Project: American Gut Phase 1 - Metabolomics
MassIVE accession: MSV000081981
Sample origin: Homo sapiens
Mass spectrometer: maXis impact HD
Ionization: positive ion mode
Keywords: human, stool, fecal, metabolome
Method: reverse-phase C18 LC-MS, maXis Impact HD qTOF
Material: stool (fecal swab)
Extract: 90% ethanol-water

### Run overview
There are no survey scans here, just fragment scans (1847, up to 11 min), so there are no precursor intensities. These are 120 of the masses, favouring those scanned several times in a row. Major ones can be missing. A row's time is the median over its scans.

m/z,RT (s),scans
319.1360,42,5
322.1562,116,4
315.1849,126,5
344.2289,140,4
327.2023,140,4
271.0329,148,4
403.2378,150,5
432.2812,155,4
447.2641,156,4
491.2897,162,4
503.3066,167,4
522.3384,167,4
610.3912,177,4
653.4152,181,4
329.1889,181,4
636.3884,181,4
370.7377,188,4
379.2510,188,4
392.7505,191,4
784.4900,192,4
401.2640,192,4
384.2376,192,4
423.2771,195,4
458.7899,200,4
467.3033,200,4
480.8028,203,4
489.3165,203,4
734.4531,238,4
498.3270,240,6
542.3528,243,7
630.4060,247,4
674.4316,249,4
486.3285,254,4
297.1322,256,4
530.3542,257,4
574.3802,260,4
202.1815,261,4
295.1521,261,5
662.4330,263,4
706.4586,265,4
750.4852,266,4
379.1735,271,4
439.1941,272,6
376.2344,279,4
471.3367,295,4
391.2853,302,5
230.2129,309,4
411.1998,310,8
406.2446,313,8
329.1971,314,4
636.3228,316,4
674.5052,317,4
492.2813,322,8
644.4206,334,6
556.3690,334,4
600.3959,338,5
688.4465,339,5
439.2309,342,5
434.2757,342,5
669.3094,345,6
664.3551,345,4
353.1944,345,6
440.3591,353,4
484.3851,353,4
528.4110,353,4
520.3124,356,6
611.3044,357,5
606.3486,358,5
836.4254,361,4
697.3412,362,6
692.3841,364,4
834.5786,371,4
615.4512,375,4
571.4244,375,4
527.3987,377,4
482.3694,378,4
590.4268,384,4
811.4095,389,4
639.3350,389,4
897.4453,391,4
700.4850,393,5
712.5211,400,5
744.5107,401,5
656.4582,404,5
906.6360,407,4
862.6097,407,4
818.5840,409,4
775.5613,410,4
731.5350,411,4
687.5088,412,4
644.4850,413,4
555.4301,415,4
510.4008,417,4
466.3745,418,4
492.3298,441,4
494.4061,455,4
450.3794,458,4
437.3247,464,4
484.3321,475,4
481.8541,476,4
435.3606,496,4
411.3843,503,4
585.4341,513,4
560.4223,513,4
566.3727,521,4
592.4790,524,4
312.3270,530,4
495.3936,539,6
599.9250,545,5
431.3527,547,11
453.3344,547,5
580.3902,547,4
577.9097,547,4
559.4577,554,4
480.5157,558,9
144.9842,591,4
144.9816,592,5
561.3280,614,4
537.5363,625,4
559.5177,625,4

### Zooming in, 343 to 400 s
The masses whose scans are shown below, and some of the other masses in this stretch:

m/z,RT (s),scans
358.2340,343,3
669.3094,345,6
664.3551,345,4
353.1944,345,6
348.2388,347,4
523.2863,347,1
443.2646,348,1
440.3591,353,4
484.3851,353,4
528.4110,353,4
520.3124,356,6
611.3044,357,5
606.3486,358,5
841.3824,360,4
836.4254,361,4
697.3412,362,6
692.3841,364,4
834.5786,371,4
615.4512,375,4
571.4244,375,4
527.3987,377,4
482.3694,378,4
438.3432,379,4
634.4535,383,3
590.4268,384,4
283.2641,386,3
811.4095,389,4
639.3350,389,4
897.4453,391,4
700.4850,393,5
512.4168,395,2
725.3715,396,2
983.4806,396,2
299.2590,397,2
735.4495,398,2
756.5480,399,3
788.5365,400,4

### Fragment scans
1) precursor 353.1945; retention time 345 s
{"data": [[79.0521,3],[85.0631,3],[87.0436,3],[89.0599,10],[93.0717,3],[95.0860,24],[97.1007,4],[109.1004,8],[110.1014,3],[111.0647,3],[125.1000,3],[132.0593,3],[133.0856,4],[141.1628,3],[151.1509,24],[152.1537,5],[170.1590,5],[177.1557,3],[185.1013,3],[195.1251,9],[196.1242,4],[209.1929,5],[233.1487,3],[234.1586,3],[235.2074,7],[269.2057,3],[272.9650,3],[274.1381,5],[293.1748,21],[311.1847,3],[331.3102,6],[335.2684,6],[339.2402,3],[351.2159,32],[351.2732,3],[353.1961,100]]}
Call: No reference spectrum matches. Formula: undetermined. Neutral losses: C2H2O to 311.1847. By mass alone: 141.1628 C10H21+, 109.1004 C8H13+, 97.1007 C7H13+, 95.0860 C7H11+, 89.0599 C4H9O2+, 87.0436 C4H7O2+.

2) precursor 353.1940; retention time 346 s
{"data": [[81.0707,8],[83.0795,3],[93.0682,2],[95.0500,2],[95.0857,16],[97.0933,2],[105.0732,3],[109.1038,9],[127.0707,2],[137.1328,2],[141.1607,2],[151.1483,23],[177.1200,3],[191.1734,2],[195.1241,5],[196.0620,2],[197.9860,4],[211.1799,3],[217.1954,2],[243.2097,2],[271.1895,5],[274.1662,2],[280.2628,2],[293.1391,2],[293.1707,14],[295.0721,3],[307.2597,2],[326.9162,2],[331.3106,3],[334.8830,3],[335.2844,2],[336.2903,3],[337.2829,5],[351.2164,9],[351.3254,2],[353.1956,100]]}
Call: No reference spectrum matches. Formula: undetermined. By mass alone: 151.1483 C11H19+, 137.1328 C10H17+, 95.0857 C7H11+, 95.0500 C6H7O+, 81.0707 C6H9+.

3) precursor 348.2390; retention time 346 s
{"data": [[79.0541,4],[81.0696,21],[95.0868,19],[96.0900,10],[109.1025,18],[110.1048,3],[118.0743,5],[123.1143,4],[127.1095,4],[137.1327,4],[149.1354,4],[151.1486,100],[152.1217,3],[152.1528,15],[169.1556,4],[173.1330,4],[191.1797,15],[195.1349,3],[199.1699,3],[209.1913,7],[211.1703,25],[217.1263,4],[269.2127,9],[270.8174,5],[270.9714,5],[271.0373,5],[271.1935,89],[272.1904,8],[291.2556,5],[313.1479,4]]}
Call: Best ion formula, uncertain: C17H34NO6+. A better scan would help confirm this.

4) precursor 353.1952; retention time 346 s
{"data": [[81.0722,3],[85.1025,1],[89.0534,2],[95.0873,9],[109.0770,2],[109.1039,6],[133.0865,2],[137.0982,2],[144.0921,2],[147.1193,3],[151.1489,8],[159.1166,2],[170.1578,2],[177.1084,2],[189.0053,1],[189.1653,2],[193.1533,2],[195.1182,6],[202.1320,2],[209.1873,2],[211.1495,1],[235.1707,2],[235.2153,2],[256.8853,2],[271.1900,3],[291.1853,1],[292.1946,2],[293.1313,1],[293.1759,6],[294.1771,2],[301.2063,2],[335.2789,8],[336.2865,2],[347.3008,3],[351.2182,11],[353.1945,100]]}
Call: Best ion formula, uncertain: C17H30NaO6+. A better scan would help confirm this.

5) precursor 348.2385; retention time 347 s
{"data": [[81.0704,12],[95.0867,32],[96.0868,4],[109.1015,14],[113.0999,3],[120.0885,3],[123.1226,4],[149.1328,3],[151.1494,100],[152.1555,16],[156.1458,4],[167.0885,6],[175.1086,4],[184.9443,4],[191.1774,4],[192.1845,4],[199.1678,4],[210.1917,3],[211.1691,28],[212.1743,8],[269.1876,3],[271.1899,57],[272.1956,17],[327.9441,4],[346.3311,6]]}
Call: Best ion formula, uncertain: C17H34NO6+. A better scan would help confirm this.

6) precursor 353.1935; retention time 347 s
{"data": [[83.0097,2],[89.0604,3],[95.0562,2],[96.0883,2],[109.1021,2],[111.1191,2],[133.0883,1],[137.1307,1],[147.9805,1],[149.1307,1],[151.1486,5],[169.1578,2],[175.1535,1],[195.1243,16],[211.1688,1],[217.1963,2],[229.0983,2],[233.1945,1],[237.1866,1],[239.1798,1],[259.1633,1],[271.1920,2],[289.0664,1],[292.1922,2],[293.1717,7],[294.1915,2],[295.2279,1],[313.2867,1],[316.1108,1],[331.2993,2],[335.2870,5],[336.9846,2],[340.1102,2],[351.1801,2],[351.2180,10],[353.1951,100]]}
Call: Best ion formula, uncertain: C17H30NaO6+. A better scan would help confirm this.

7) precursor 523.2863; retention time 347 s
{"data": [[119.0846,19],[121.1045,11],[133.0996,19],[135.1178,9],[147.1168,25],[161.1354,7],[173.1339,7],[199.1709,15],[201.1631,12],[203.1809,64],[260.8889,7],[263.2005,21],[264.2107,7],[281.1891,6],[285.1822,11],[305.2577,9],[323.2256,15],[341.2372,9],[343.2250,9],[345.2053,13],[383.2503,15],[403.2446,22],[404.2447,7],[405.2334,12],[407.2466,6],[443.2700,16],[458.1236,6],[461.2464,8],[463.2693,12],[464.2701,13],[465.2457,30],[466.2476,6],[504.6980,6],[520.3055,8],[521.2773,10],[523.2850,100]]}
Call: Best ion formula, uncertain: C26H44NaO9+. A better scan would help confirm this.

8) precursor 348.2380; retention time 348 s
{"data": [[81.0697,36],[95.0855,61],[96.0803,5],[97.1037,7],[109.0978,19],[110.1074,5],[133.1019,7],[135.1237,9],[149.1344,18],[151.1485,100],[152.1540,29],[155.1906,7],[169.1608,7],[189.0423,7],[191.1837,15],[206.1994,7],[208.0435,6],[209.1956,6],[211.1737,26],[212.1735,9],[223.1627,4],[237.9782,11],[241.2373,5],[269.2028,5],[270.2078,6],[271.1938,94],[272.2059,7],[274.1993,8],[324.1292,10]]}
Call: Best ion formula, uncertain: C17H34NO6+. A better scan would help confirm this. Much of the strong signal is not assigned to this ion.

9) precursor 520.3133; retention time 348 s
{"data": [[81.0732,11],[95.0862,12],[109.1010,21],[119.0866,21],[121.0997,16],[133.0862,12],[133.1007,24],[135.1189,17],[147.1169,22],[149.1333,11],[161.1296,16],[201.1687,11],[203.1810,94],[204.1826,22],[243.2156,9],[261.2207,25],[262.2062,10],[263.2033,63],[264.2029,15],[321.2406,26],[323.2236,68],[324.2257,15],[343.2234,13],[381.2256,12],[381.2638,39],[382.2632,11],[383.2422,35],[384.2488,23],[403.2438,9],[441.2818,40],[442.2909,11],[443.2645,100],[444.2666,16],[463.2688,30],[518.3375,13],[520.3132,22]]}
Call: Ion formula C25H46NO10+; adduct and structure open. A better scan would help confirm this. Estimated probability 0.93.
Peak formulas, by exact mass:
  m/z 95.0862 C7H11+
  m/z 109.1010 C8H13+
  m/z 147.1169 C11H15+
  m/z 261.2207 C18H29O+
  m/z 321.2406 C20H33O3+
  m/z 323.2236 C22H29NO+•
  m/z 381.2638 C22H37O5+
  m/z 383.2422 C21H35O6+
  m/z 384.2488 C21H36O6+•
  m/z 441.2818 C24H41O7+
  m/z 442.2909 C24H42O7+•
  m/z 443.2645 C23H39O8+
  m/z 520.3132 precursor

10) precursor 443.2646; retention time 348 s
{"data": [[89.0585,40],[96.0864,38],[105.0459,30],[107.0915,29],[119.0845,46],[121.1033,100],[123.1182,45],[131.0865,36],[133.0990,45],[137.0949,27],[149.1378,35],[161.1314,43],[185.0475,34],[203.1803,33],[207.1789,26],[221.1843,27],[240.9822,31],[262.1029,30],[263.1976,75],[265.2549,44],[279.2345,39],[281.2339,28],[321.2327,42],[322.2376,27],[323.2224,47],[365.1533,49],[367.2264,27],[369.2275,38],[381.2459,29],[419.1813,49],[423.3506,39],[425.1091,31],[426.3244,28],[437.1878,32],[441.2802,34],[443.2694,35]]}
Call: Ion formula C23H39O8+; adduct and structure open. A better scan would help confirm this. Much of the strong signal is not assigned to this ion.

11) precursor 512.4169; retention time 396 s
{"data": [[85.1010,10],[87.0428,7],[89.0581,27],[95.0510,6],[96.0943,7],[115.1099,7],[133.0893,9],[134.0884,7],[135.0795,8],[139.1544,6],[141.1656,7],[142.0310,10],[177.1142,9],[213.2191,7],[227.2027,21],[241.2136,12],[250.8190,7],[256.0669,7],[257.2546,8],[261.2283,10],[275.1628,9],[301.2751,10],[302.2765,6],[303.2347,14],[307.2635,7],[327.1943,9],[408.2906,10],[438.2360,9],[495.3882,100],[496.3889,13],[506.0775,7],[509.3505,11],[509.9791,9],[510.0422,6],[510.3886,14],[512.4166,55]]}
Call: Best ion formula, uncertain: C26H58NO8+. A better scan would help confirm this.

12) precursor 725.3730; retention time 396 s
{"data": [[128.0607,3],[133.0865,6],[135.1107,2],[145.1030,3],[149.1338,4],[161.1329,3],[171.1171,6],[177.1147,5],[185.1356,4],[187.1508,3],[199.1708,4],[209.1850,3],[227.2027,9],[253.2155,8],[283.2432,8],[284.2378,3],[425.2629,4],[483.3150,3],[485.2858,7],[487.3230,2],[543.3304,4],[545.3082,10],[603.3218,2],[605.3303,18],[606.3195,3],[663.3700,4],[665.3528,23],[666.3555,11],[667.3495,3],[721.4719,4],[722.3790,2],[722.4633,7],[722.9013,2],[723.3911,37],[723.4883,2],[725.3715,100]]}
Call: Best ion formula, uncertain: C35H58NaO14+. A better scan would help confirm this. Estimated probability 0.79.
Peak formulas, by exact mass:
  m/z 161.1329 C12H17+
  m/z 171.1171 C13H15+
  m/z 253.2155 C16H29O2+
  m/z 283.2432 C21H31+
  m/z 425.2629 C25H38NaO4+
  m/z 483.3150 C23H47O10+
  m/z 485.2858 C27H42NaO6+
  m/z 545.3082 C29H46NaO8+
  m/z 663.3700 C34H56NaO11+
  m/z 725.3715 precursor

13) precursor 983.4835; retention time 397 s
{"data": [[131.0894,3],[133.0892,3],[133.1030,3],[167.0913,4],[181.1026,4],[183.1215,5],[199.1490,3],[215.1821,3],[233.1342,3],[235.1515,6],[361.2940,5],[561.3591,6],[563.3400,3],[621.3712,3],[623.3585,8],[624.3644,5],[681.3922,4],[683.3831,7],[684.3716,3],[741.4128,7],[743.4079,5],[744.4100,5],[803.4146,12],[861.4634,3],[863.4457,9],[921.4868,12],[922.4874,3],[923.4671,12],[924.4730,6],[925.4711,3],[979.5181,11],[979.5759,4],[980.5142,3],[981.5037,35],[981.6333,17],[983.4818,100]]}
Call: Ion formula C47H76NaO20+; adduct and structure open. A better scan would help confirm this. Estimated probability 0.91.
Peak formulas, by exact mass:
  m/z 167.0913 C6H15O5+
  m/z 199.1490 C15H19+
  m/z 361.2940 C20H41O5+
  m/z 623.3585 C28H56NaO13+
  m/z 743.4079 C34H63O17+
  m/z 803.4146 C41H64NaO14+
  m/z 863.4457 C45H67O16+
  m/z 923.4671 C47H71O18+
  m/z 924.4730 C47H72O18+•
  m/z 983.4818 precursor

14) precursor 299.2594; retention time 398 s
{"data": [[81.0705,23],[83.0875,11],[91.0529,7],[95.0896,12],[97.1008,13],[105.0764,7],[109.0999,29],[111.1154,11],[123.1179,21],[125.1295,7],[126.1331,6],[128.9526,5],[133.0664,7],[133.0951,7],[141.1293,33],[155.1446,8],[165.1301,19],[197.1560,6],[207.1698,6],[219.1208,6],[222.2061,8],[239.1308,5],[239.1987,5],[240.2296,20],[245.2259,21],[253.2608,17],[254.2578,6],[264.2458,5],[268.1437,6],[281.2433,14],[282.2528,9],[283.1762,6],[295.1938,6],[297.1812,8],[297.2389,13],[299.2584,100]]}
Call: Best ion formula, uncertain: C18H35O3+.

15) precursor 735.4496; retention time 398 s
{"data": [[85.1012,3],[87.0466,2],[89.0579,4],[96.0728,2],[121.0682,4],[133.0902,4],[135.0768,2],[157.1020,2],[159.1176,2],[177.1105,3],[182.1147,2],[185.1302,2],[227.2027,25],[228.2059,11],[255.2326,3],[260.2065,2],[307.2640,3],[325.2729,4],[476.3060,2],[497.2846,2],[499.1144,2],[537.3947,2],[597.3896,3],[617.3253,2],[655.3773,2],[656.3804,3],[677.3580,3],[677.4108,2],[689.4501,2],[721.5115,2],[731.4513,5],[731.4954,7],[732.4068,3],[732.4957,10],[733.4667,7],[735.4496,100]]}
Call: Best ion formula, uncertain: C35H68NaO14+. Another ion of the same compound would help confirm this.

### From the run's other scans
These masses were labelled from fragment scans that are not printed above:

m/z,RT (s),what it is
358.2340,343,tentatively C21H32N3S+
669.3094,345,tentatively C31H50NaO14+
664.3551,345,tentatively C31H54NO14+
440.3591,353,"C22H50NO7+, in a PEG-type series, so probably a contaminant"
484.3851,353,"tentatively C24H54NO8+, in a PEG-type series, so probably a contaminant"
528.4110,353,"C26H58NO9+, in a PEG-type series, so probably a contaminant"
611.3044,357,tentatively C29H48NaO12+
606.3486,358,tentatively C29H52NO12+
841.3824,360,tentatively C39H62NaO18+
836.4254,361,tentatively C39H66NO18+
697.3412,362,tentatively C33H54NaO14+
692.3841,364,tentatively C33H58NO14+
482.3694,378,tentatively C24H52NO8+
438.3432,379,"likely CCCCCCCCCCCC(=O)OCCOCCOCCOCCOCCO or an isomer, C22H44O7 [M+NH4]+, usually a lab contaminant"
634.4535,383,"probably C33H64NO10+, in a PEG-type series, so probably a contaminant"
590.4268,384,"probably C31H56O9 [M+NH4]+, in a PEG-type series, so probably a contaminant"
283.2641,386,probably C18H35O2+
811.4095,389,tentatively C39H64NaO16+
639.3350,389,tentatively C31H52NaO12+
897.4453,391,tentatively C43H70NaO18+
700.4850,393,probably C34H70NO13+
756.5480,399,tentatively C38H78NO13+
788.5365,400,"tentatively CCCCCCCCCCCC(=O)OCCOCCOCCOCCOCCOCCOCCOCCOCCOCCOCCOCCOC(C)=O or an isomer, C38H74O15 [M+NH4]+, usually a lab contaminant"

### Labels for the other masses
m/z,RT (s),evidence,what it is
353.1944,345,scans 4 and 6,tentatively C17H30NaO6+
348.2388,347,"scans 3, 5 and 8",tentatively C17H34NO6+
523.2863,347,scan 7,tentatively C26H44NaO9+
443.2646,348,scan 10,probably C23H39O8+ (the spectrum may be mixed)
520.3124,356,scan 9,probably C25H46NO10+
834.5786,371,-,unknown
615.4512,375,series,"likely a PEG-type polymer or detergent, one of a series with steps of C2H4O"
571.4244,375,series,"likely a PEG-type polymer or detergent, one of a series with steps of C2H4O"
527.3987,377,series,"likely a PEG-type polymer or detergent, one of a series with steps of C2H4O"
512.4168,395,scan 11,"tentatively C26H58NO8+, in a PEG-type series, so probably a contaminant"
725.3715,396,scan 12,tentatively C35H58NaO14+
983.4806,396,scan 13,probably C47H76NaO20+
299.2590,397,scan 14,tentatively C18H35O3+
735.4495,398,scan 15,tentatively C35H68NaO14+